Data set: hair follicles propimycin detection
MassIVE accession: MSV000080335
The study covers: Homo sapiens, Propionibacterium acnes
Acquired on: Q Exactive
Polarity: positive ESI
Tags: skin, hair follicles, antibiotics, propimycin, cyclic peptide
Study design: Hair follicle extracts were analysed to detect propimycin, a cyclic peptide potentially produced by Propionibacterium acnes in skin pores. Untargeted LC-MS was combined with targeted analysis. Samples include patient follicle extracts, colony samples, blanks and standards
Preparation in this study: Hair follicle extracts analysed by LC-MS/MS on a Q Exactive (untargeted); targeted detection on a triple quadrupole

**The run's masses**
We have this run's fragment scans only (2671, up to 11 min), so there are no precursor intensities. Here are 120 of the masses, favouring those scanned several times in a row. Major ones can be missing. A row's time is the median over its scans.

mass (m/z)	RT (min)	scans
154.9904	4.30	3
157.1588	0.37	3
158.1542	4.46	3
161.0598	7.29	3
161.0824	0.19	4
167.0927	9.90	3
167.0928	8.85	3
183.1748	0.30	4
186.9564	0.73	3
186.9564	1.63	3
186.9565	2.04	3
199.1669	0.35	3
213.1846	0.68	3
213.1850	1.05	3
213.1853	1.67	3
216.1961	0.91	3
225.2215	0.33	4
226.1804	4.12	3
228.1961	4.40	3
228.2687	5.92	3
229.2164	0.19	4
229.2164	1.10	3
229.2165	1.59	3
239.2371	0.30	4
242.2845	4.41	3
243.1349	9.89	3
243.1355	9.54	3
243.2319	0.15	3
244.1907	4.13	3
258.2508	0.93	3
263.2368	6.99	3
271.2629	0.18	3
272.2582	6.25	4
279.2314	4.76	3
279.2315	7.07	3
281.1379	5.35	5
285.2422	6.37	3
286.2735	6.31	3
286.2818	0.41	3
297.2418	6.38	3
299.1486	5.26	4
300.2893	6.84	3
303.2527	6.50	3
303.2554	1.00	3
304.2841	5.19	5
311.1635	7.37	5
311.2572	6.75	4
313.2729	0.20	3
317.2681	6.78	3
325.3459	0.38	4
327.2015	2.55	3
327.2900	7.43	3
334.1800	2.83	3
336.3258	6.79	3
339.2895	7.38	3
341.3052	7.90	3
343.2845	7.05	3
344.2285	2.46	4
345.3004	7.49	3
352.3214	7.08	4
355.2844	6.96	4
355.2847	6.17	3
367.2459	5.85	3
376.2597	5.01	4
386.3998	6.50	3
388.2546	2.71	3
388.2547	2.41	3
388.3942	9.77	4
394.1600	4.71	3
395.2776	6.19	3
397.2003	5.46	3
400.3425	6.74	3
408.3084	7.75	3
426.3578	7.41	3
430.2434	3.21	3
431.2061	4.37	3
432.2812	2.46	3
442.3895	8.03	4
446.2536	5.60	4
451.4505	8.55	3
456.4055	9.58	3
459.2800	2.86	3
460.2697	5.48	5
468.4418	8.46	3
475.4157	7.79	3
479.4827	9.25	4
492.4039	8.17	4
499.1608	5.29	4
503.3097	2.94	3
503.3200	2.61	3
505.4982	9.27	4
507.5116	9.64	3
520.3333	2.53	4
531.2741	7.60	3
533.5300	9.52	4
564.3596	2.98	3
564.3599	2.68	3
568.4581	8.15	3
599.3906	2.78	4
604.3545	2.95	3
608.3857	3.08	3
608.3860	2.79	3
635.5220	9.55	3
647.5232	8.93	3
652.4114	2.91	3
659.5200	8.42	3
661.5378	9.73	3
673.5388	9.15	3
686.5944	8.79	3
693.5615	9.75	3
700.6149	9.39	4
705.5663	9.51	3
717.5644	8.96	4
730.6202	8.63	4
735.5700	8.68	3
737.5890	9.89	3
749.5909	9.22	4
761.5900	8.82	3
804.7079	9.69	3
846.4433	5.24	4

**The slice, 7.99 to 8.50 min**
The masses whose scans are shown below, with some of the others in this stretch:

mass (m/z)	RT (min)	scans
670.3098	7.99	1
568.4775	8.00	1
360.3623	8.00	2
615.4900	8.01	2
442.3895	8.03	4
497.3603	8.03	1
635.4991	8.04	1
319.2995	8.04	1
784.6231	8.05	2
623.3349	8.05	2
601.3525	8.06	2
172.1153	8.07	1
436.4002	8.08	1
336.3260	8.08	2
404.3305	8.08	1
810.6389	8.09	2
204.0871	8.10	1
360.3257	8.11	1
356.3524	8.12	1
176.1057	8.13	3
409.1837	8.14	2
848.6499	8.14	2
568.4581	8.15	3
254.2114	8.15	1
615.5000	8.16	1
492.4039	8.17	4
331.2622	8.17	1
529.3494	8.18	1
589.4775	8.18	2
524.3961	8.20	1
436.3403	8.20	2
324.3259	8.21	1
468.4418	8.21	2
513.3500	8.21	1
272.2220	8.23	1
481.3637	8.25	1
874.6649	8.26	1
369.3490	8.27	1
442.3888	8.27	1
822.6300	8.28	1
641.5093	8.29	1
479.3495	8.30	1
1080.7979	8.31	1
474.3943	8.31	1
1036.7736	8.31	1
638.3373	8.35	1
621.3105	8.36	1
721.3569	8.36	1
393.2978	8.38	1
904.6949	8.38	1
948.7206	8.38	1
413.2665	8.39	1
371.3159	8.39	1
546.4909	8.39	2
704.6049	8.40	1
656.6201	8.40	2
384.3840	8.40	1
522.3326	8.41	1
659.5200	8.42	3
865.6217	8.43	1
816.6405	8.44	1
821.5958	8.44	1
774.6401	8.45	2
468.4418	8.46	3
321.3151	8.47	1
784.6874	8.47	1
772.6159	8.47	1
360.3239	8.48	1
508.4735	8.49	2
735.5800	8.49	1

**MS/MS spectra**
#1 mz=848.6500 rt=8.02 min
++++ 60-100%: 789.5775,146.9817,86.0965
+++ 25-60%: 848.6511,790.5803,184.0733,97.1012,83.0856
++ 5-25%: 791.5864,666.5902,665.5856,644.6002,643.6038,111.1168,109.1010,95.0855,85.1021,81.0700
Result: Tentative composition C48H92NNaO7P+. Class: Glycerophospholipids.
Fragment ions: 81.0700 = C6H9+ | 83.0856 = C6H11+ | 85.1021 = C6H13+ | 86.0965 = C5H12N+ | 95.0855 = C7H11+ | 97.1012 = C7H13+ | 109.1010 = C8H13+ | 111.1168 = C8H15+ | 146.9817 = C2H5NaO4P+ | 644.6002 = C42H78NO3+ | 666.5902 = C39H82NNaO3P+ | 789.5775 = C45H83NaO7P+ (loss of C3H9N) | 790.5803 = C45H84NaO7P+• | 848.6511 = C48H92NNaO7P+ (precursor)

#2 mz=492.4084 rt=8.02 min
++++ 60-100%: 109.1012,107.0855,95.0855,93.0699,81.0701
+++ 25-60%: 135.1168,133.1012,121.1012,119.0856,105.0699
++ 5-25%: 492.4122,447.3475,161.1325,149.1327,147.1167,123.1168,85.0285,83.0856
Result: Ion C30H54NO4+, likely [M+NH4]+ of C30H50O4; structure open.
Fragment ions: 81.0701 = C6H9+ | 83.0856 = C6H11+ | 85.0285 = C4H5O2+ | 93.0699 = C7H9+ | 95.0855 = C7H11+ | 105.0699 = C8H9+ | 107.0855 = C8H11+ | 109.1012 = C8H13+ | 119.0856 = C9H11+ | 133.1012 = C10H13+ | 147.1167 = C11H15+ | 149.1327 = C11H17+ | 161.1325 = C12H17+ | 447.3475 = C28H47O4+ (loss of C2H7N)

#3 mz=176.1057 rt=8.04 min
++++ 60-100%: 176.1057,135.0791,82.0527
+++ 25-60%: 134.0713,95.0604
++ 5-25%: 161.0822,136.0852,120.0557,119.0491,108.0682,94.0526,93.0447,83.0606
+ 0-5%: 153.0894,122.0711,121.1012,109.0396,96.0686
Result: Tentative composition C11H14NO+. This spectrum alone may not be enough to confirm it.

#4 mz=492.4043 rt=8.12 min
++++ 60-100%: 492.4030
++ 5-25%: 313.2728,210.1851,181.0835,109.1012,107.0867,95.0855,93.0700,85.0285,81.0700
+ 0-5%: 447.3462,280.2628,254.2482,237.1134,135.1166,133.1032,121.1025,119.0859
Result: Ion formula C30H54NO4+; adduct and structure open. A better scan would help confirm this.
Fragment ions: 81.0700 = C6H9+ | 85.0285 = C4H5O2+ | 93.0700 = C7H9+ | 95.0855 = C7H11+ | 109.1012 = C8H13+ | 119.0859 = C9H11+ | 210.1851 = C13H24NO+ | 237.1134 = C13H17O4+ | 254.2482 = C16H32NO+ | 280.2628 = C18H34NO+ | 313.2728 = C19H37O3+ | 447.3462 = C28H47O4+ (loss of C2H7N) | 492.4030 = C30H54NO4+ (precursor)

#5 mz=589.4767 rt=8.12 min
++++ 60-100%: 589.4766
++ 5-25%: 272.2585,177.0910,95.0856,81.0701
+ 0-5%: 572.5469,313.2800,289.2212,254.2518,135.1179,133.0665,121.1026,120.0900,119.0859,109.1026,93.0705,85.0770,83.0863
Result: Tentative composition C35H66NaO5+. A better scan would help confirm this.

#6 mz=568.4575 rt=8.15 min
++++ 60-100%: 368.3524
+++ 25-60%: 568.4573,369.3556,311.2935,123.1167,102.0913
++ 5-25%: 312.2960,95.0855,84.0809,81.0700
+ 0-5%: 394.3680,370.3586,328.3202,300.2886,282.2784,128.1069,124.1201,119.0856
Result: Ion C33H62NO6+, likely [M+H]+ of C33H61NO6; structure open.
Fragment ions: 81.0700 = C6H9+ | 84.0809 = C5H10N+ | 95.0855 = C7H11+ | 102.0913 = C5H12NO+ | 119.0856 = C9H11+ | 311.2935 = C20H39O2+ | 368.3524 = C23H46NO2+ | 394.3680 = C25H48NO2+ | 568.4573 = C33H62NO6+ (precursor)
Chance of each structure for C33H61NO6 [M+H]+: CCCCCCCCCCCCCCCCCC(=O)OCCN1C(C)(C)CC(OC(=O)CCC(=O)O)CC1(C)C (in silico), p=0.22 | none of these, p=0.78

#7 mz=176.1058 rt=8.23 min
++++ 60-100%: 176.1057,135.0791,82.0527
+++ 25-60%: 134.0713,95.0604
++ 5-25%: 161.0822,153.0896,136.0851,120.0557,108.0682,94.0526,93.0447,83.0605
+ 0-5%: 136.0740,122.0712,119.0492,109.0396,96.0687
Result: Tentative composition C11H14NO+. This spectrum alone may not be enough to confirm it.

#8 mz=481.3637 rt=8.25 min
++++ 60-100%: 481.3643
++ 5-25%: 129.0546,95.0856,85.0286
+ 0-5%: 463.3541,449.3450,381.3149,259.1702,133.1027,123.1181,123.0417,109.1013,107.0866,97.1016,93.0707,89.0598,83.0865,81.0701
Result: Tentative composition C30H50NaO3+.
Fragment ions: 81.0701 = C6H9+ | 83.0865 = C6H11+ | 85.0286 = C4H5O2+ | 93.0707 = C7H9+ | 95.0856 = C7H11+ | 97.1016 = C7H13+ | 107.0866 = C8H11+ | 109.1013 = C8H13+ | 123.0417 = C5H8NaO2+ | 129.0546 = C6H9O3+ | 259.1702 = C17H23O2+ | 463.3541 = C30H48NaO2+ (loss of H2O) | 481.3643 = C30H50NaO3+ (precursor)

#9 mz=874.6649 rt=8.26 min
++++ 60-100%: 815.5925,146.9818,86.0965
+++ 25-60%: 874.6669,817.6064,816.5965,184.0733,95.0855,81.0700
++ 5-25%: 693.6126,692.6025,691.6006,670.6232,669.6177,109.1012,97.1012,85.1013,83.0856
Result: Losses from the precursor: C3H9N to 815.5925. Fragments with one fitting formula: 109.1012 C8H13+, 97.1012 C7H13+, 95.0855 C7H11+, 86.0965 C5H12N+, 85.1013 C6H13+, 83.0856 C6H11+, 81.0700 C6H9+. No formula scored well. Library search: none.

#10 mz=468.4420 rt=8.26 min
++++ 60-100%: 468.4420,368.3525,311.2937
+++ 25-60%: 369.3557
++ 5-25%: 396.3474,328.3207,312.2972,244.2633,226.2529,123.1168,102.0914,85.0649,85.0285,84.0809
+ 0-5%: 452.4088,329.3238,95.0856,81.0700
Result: Tentatively CCCCCCCCCCCCCCCCCC(=O)OCCN1C(C)(C)CC(O)CC1(C)C or a related isomer (C29H57NO3, [M+H]+). Class: Fatty Acyls.
Fragment ions: 81.0700 = C6H9+ | 84.0809 = C5H10N+ | 85.0285 = C4H5O2+ | 85.0649 = C5H9O+ | 102.0914 = C5H12NO+ | 226.2529 = C15H32N+ | 244.2633 = C15H34NO+ | 311.2937 = C20H39O2+ | 328.3207 = C20H42NO2+ | 368.3525 = C23H46NO2+ | 396.3474 = C24H46NO3+ (loss of C5H12) | 452.4088 = C28H54NO3+ (loss of CH4) | 468.4420 = C29H58NO3+ (precursor)

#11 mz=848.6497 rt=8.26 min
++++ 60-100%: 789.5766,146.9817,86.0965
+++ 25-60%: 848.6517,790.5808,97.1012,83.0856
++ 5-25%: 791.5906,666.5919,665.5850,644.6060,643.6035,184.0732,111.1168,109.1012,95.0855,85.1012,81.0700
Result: Tentative composition C48H92NNaO7P+.
Fragment ions: 81.0700 = C6H9+ | 83.0856 = C6H11+ | 85.1012 = C6H13+ | 86.0965 = C5H12N+ | 95.0855 = C7H11+ | 97.1012 = C7H13+ | 109.1012 = C8H13+ | 111.1168 = C8H15+ | 146.9817 = C2H5NaO4P+ | 789.5766 = C45H83NaO7P+ (loss of C3H9N) | 790.5808 = C45H84NaO7P+• | 791.5906 = C45H85NaO7P+ (loss of C3H7N) | 848.6517 = C48H92NNaO7P+ (precursor)

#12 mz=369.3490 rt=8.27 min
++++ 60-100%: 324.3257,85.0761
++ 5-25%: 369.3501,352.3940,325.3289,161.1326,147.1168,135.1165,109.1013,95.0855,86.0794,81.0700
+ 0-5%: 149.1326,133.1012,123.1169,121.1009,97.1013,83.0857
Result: Tentative composition C27H45+. A better scan would help confirm this. Much of the strong signal is not assigned to this ion.

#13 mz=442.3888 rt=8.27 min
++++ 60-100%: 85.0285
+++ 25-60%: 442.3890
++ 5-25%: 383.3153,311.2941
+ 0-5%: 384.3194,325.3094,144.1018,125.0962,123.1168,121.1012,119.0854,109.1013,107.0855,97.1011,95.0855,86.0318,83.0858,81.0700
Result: acylcarnitine; CAR 19:0; C26H51NO4; [M+H]+.
Fragment ions: 85.0285 = C4H5O2+ | 95.0855 = C7H11+ | 311.2941 = C20H39O2+ | 383.3153 = C23H43O4+ (loss of C3H9N) | 442.3890 = C26H52NO4+ (precursor)

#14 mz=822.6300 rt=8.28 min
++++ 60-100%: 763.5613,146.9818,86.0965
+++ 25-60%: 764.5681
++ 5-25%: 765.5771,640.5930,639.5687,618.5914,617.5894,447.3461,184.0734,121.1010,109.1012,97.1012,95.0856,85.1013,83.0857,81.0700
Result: Fragments with one fitting formula: 109.1012 C8H13+, 97.1012 C7H13+, 95.0856 C7H11+, 86.0965 C5H12N+, 85.1013 C6H13+, 83.0857 C6H11+, 81.0700 C6H9+. No formula scored well. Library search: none.

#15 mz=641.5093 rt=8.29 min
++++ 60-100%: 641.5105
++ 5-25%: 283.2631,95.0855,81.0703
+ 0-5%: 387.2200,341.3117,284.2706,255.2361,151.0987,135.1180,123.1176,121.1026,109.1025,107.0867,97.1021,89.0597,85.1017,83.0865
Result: Fragments with one fitting formula: 97.1021 C7H13+, 95.0855 C7H11+, 89.0597 C4H9O2+, 85.1017 C6H13+, 83.0865 C6H11+, 81.0703 C6H9+. No formula scored well. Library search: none.

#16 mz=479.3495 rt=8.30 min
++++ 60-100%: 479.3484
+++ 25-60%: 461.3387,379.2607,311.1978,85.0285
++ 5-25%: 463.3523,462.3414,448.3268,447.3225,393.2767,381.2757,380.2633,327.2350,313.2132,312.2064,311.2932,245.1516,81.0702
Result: Ion C30H48NaO3+, likely [M+Na]+ of C30H48O3; structure open. This ion alone may not settle the call.
Fragment ions: 81.0702 = C6H9+ | 85.0285 = C4H5O2+ | 245.1516 = C14H22NaO2+ | 311.1978 = C19H28NaO2+ | 311.2932 = C20H39O2+ | 312.2064 = C19H29NaO2+• | 313.2132 = C19H30NaO2+ | 379.2607 = C24H36NaO2+ | 381.2757 = C24H38NaO2+ (loss of C6H10O) | 447.3225 = C29H44NaO2+ (loss of CH4O) | 461.3387 = C30H46NaO2+ (loss of H2O) | 479.3484 = C30H48NaO3+ (precursor)

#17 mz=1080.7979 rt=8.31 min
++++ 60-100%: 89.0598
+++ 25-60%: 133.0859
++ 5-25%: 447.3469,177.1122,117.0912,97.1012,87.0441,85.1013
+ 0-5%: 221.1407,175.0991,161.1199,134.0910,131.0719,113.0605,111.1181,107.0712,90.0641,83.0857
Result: Ion C54H114NO19+, likely [M+NH4]+ of C54H110O19; structure open. Class: Organooxygen compounds.
Fragment ions: 83.0857 = C6H11+ | 85.1013 = C6H13+ | 87.0441 = C4H7O2+ | 89.0598 = C4H9O2+ | 97.1012 = C7H13+ | 117.0912 = C6H13O2+ | 133.0859 = C6H13O3+ | 177.1122 = C8H17O4+ | 447.3469 = C28H47O4+
Chance of each structure for C54H110O19 [M+NH4]+: CCCCCCCCCCCCCCCCCCOCCOCCOCCOCCOCCOCCOCCOCCOCCOCCOCCOCCOCCOCCOCCOCCOCCOCCO, p=0.48 | none of these, p=0.52

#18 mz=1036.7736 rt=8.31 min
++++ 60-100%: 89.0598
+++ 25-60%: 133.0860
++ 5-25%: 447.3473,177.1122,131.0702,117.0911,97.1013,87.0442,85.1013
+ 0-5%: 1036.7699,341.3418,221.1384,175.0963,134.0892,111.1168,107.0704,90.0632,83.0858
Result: Ion C52H110NO18+, likely [M+NH4]+ of C52H106O18; structure open.
Fragment ions: 83.0858 = C6H11+ | 85.1013 = C6H13+ | 87.0442 = C4H7O2+ | 89.0598 = C4H9O2+ | 97.1013 = C7H13+ | 111.1168 = C8H15+ | 117.0911 = C6H13O2+ | 131.0702 = C6H11O3+ | 133.0860 = C6H13O3+ | 177.1122 = C8H17O4+ | 447.3473 = C28H47O4+ | 1036.7699 = C52H110NO18+ (precursor)
Chance of each structure for C52H106O18 [M+NH4]+: CCCCCCCCCCCCCCCCCCOCCOCCOCCOCCOCCOCCOCCOCCOCCOCCOCCOCCOCCOCCOCCOCCOCCO, p=0.48 | none of these, p=0.52

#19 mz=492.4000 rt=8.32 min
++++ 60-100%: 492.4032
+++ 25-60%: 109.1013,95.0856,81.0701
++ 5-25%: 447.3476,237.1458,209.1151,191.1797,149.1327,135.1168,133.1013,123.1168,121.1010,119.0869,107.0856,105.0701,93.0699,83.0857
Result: Fragments with one fitting formula: 149.1327 C11H17+, 133.1013 C10H13+, 109.1013 C8H13+, 107.0856 C8H11+, 105.0701 C8H9+, 95.0856 C7H11+, 93.0699 C7H9+, 83.0857 C6H11+, 81.0701 C6H9+. No formula scored well. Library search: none.

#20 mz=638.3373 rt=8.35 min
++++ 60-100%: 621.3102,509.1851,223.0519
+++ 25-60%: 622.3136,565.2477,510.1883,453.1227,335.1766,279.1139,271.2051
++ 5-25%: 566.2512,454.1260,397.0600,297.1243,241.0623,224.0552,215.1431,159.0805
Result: [M+NH4]+ of C33H50O7P2; best candidate, uncertain: CC(C)(C)c1ccc(OP2OCC3(CO2)COP(=O)(Oc2ccc(C(C)(C)C)cc2C(C)(C)C)OC3)c(C(C)(C)C)c1.
Fragment ions: 159.0805 = C11H11O+ | 215.1431 = C15H19O+ | 223.0519 = C11H12O3P+ | 241.0623 = C11H14O4P+ | 271.2051 = C19H27O+ | 297.1243 = C15H22O4P+ | 397.0600 = C17H19O7P2+ | 453.1227 = C21H27O7P2+ | 509.1851 = C25H35O7P2+ | 565.2477 = C29H43O7P2+ (loss of C4H11N) | 621.3102 = C33H51O7P2+ (loss of NH3)
Chance of each structure for C33H50O7P2 [M+NH4]+: CC(C)(C)c1ccc(OP2OCC3(CO2)COP(=O)(Oc2ccc(C(C)(C)C)cc2C(C)(C)C)OC3)c(C(C)(C)C)c1, p=0.55 | none of these, p=0.45

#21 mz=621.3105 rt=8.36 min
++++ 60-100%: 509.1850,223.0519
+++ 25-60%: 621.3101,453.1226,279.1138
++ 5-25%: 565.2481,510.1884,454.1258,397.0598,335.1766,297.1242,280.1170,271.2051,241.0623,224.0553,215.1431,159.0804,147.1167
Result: Appears at about the same time as scan 20, and the two masses fit one molecule, C33H50O7P2, as [M+NH4]+ there and [M+H]+ here. So this ion is probably C33H51O7P2+.
Fragment ions: 147.1167 = C11H15+ | 159.0804 = C11H11O+ | 215.1431 = C15H19O+ | 223.0519 = C11H12O3P+ | 241.0623 = C11H14O4P+ | 271.2051 = C19H27O+ | 297.1242 = C15H22O4P+ | 397.0598 = C17H19O7P2+ | 453.1226 = C21H27O7P2+ | 509.1850 = C25H35O7P2+ | 565.2481 = C29H43O7P2+ (loss of C4H8) | 621.3101 = C33H51O7P2+ (precursor)

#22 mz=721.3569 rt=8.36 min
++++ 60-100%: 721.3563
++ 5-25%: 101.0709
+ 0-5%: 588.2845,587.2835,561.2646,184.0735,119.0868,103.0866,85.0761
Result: Fragments with one fitting formula: 103.0866 C4H11N2O+, 101.0709 C4H9N2O+, 85.0761 C4H9N2+. No formula scored well. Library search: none.

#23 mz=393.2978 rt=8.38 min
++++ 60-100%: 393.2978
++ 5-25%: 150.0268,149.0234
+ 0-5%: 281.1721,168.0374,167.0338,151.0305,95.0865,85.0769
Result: Ion formula C22H42NaO4+; adduct and structure open.

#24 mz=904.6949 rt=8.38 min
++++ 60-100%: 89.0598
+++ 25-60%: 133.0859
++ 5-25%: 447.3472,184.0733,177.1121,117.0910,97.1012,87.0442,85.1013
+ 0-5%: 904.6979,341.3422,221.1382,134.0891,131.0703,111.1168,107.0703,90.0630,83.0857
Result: Ion C46H98NO15+, likely [M+NH4]+ of C46H94O15; structure open.
Fragment ions: 83.0857 = C6H11+ | 85.1013 = C6H13+ | 87.0442 = C4H7O2+ | 89.0598 = C4H9O2+ | 97.1012 = C7H13+ | 111.1168 = C8H15+ | 117.0910 = C6H13O2+ | 131.0703 = C6H11O3+ | 133.0859 = C6H13O3+ | 177.1121 = C8H17O4+ | 447.3472 = C28H47O4+ | 904.6979 = C46H98NO15+ (precursor)
Chance of each structure for C46H94O15 [M+NH4]+: CCCCCCCCCCCCCCCCCCOCCOCCOCCOCCOCCOCCOCCOCCOCCOCCOCCOCCOCCOCCO, p=0.48 | none of these, p=0.52

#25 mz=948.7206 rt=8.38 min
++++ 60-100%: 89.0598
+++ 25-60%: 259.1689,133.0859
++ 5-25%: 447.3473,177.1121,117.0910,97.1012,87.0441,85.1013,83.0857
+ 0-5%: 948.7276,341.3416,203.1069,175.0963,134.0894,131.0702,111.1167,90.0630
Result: Ion C48H102NO16+, likely [M+NH4]+ of C48H98O16; structure open.
Fragment ions: 83.0857 = C6H11+ | 85.1013 = C6H13+ | 87.0441 = C4H7O2+ | 89.0598 = C4H9O2+ | 97.1012 = C7H13+ | 117.0910 = C6H13O2+ | 131.0702 = C6H11O3+ | 133.0859 = C6H13O3+ | 177.1121 = C8H17O4+ | 259.1689 = C17H23O2+ | 447.3473 = C28H47O4+ | 948.7276 = C48H102NO16+ (precursor)
Chance of each structure for C48H98O16 [M+NH4]+: CCCCCCCCCCCCCCCCCCOCCOCCOCCOCCOCCOCCOCCOCCOCCOCCOCCOCCOCCOCCOCCO, p=0.48 | none of these, p=0.52

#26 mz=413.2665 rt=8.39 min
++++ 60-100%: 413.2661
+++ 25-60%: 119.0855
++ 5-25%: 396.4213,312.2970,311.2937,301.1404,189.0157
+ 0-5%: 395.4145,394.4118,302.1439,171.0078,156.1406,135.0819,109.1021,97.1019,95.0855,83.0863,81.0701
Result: Tentative composition C24H38NaO4+.
Fragment ions: 81.0701 = C6H9+ | 83.0863 = C6H11+ | 95.0855 = C7H11+ | 97.1019 = C7H13+ | 109.1021 = C8H13+ | 119.0855 = C9H11+ | 189.0157 = C8H6NaO4+ | 301.1404 = C16H22NaO4+ | 413.2661 = C24H38NaO4+ (precursor)
Chance of each structure for C24H38O4 [M+Na]+: Diisooctyl phthalate, CC(C)CCCCCOC(=O)c1ccccc1C(=O)OCCCCCC(C)C, p=0.11 | none of these, p=0.89

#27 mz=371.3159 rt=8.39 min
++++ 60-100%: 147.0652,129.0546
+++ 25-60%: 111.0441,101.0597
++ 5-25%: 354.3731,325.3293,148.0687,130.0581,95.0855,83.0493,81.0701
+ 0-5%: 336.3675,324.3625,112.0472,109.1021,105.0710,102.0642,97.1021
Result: [M+H]+ of C22H42O4, probably Di(2-ethylhexyl) adipate, CCCCC(CC)COC(=O)CCCCC(=O)OCC(CC)CCCC.
Fragment ions: 81.0701 = C6H9+ | 83.0493 = C5H7O+ | 95.0855 = C7H11+ | 101.0597 = C5H9O2+ | 111.0441 = C6H7O2+ | 129.0546 = C6H9O3+ | 147.0652 = C6H11O4+
Chance of each structure for C22H42O4 [M+H]+: Di(2-ethylhexyl) adipate, CCCCC(CC)COC(=O)CCCCC(=O)OCC(CC)CCCC, p=0.84 | none of these, p=0.16

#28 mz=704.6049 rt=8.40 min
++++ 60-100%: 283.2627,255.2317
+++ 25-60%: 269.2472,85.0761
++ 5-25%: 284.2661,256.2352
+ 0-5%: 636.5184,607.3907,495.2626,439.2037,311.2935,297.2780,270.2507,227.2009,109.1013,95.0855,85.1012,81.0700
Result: Fragments with one fitting formula: 85.0761 C4H9N2+. Tentative formulas, best first: C40H82NO8+ 0.33. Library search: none.

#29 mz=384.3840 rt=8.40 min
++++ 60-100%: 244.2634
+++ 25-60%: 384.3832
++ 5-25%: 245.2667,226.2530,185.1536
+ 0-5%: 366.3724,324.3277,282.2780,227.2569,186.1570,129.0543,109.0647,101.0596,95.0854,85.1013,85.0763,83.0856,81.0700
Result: Ion C24H50NO2+, likely [M+H]+ of C24H49NO2; structure open.
Fragment ions: 81.0700 = C6H9+ | 185.1536 = C11H21O2+ | 226.2530 = C15H32N+ | 244.2634 = C15H34NO+ | 366.3724 = C24H48NO+ (loss of H2O) | 384.3832 = C24H50NO2+ (precursor)
Chance of each structure for C24H49NO2 [M+H]+: CCCCCCCCCCCCCN(CCO)C(=O)CCCCCCCC (in silico), p=0.12 | none of these, p=0.88

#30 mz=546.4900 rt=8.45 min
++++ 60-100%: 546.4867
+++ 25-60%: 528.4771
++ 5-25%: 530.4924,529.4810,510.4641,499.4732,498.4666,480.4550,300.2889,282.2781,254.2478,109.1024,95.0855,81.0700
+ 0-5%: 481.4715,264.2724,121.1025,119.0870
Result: Tentative composition C35H64NO3+. A better scan would help confirm this.
Fragment ions: 81.0700 = C6H9+ | 95.0855 = C7H11+ | 254.2478 = C16H32NO+ | 282.2781 = C18H36NO+ | 300.2889 = C18H38NO2+ | 480.4550 = C34H58N+ | 498.4666 = C34H60NO+ (loss of CH4O2) | 499.4732 = C34H61NO+• | 510.4641 = C35H60NO+ (loss of 2 H2O) | 528.4771 = C35H62NO2+ (loss of H2O) | 546.4867 = C35H64NO3+ (precursor)

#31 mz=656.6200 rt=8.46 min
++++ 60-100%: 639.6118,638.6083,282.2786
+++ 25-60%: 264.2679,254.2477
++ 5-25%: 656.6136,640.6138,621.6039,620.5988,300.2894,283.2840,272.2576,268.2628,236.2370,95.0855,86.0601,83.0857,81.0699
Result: Losses from the precursor: H2O to 638.6083, 2 H2O to 620.5988. Fragments with one fitting formula: 95.0855 C7H11+, 86.0601 C4H8NO+, 83.0857 C6H11+, 81.0699 C6H9+. No formula scored well. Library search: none.

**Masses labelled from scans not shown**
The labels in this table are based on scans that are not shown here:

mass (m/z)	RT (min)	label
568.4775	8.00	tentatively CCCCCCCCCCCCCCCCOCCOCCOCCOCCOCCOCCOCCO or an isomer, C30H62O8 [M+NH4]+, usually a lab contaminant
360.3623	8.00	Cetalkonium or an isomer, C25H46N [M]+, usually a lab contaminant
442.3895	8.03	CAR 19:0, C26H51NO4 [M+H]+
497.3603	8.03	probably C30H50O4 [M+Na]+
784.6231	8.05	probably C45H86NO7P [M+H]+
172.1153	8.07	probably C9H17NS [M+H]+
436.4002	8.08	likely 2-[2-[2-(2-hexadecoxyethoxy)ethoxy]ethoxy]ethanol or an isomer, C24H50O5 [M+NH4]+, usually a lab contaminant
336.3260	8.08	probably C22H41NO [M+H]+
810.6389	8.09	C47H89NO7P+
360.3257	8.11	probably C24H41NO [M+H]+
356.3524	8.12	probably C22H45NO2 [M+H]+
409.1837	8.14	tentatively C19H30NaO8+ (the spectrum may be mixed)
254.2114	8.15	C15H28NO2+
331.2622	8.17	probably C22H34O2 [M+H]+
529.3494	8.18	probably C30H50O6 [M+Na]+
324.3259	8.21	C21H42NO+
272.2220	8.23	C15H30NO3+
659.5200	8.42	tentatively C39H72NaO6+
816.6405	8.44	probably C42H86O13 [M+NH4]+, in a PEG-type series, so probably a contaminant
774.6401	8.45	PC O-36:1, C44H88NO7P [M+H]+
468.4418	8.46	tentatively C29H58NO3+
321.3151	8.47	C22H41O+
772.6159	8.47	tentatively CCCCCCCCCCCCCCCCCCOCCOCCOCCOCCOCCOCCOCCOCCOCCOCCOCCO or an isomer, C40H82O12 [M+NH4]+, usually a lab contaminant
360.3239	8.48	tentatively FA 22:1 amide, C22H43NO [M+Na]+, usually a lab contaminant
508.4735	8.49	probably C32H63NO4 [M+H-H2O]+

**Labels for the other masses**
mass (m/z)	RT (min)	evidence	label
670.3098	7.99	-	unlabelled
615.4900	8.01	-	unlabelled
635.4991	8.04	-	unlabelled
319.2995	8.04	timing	probably [M+H-NH3]+ of the molecule that gives 336.3260 (C22H41NO)
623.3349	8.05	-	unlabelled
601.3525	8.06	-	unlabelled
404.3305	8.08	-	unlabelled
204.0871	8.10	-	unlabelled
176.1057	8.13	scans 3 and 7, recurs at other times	tentatively C11H14NO+ (perhaps background, or a peak's tail)
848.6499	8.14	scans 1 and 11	tentatively C48H92NNaO7P+
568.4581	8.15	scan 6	probably C33H61NO6 [M+H]+
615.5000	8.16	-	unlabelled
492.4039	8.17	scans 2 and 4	probably C30H50O4 [M+NH4]+
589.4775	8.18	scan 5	tentatively C35H66NaO5+
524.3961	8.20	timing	probably [M+NH4]+ of the molecule that gives 529.3494 (C30H50O6)
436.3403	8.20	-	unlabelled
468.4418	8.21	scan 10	tentatively CCCCCCCCCCCCCCCCCC(=O)OCCN1C(C)(C)CC(O)CC1(C)C or an isomer, C29H57NO3 [M+H]+, usually a lab contaminant
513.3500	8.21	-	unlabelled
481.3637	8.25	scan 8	tentatively C30H50NaO3+
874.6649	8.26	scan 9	unlabelled
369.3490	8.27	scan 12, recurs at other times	tentatively C27H45+ (the spectrum may be mixed) (perhaps background, or a peak's tail)
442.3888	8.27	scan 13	CAR 19:0, C26H51NO4 [M+H]+
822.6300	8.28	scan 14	unlabelled
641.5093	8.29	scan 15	unlabelled
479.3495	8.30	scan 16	probably C30H48O3 [M+Na]+
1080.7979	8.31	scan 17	probably C54H110O19 [M+NH4]+
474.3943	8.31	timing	probably [M+NH4]+ of the molecule that gives 479.3495 (C30H48O3)
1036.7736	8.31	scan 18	probably C52H106O18 [M+NH4]+
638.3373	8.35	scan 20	tentatively CC(C)(C)c1ccc(OP2OCC3(CO2)COP(=O)(Oc2ccc(C(C)(C)C)cc2C(C)(C)C)OC3)c(C(C)(C)C)c1, C33H50O7P2 [M+NH4]+, usually a lab contaminant
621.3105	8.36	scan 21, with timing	probably [M+H]+ of the molecule that gives 638.3373 (C33H50O7P2), usually a lab contaminant
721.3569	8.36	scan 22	unlabelled
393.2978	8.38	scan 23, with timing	probably [M+Na]+ of the molecule that gives 371.3159 (likely Di(2-ethylhexyl) adipate), usually a lab contaminant
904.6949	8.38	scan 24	probably C46H94O15 [M+NH4]+, in a PEG-type series, so probably a contaminant
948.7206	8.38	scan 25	probably C48H98O16 [M+NH4]+, in a PEG-type series, so probably a contaminant
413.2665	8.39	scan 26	tentatively C24H38NaO4+
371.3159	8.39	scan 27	likely Di(2-ethylhexyl) adipate, C22H42O4 [M+H]+, usually a lab contaminant
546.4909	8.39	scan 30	tentatively C35H64NO3+
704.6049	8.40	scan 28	unlabelled
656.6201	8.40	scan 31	unlabelled
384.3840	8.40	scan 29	probably C24H49NO2 [M+H]+
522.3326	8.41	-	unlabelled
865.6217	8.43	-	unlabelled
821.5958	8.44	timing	probably [M+Na]+ of the molecule that gives 816.6405 (C42H86O13), in a PEG-type series, so probably a contaminant
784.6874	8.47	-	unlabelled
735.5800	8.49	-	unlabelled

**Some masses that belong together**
- At 8.08 min, 2 masses probably come from one molecule, C22H41NO: 336.3260 [M+H]+ and 319.2995 [M+H-NH3]+.
- At 8.18 min, 2 masses probably come from one molecule, C30H50O6: 529.3494 [M+Na]+ and 524.3961 [M+NH4]+.
- At 8.30 min, 2 masses probably come from one molecule, C30H48O3: 479.3495 [M+Na]+ and 474.3943 [M+NH4]+.
- At 8.35 min, 2 masses probably come from one molecule, tentatively CC(C)(C)c1ccc(OP2OCC3(CO2)COP(=O)(Oc2ccc(C(C)(C)C)cc2C(C)(C)C)OC3)c(C(C)(C)C)c1 (C33H50O7P2), usually a lab contaminant: 638.3373 [M+NH4]+ and 621.3105 [M+H]+.
- At 8.39 min, 2 masses probably come from one molecule, likely Di(2-ethylhexyl) adipate (C22H42O4), usually a lab contaminant: 371.3159 [M+H]+ and 393.2978 [M+Na]+.
- At 8.44 min, 2 masses probably come from one molecule, C42H86O13, in a PEG-type series, so probably a contaminant: 816.6405 [M+NH4]+ and 821.5958 [M+Na]+.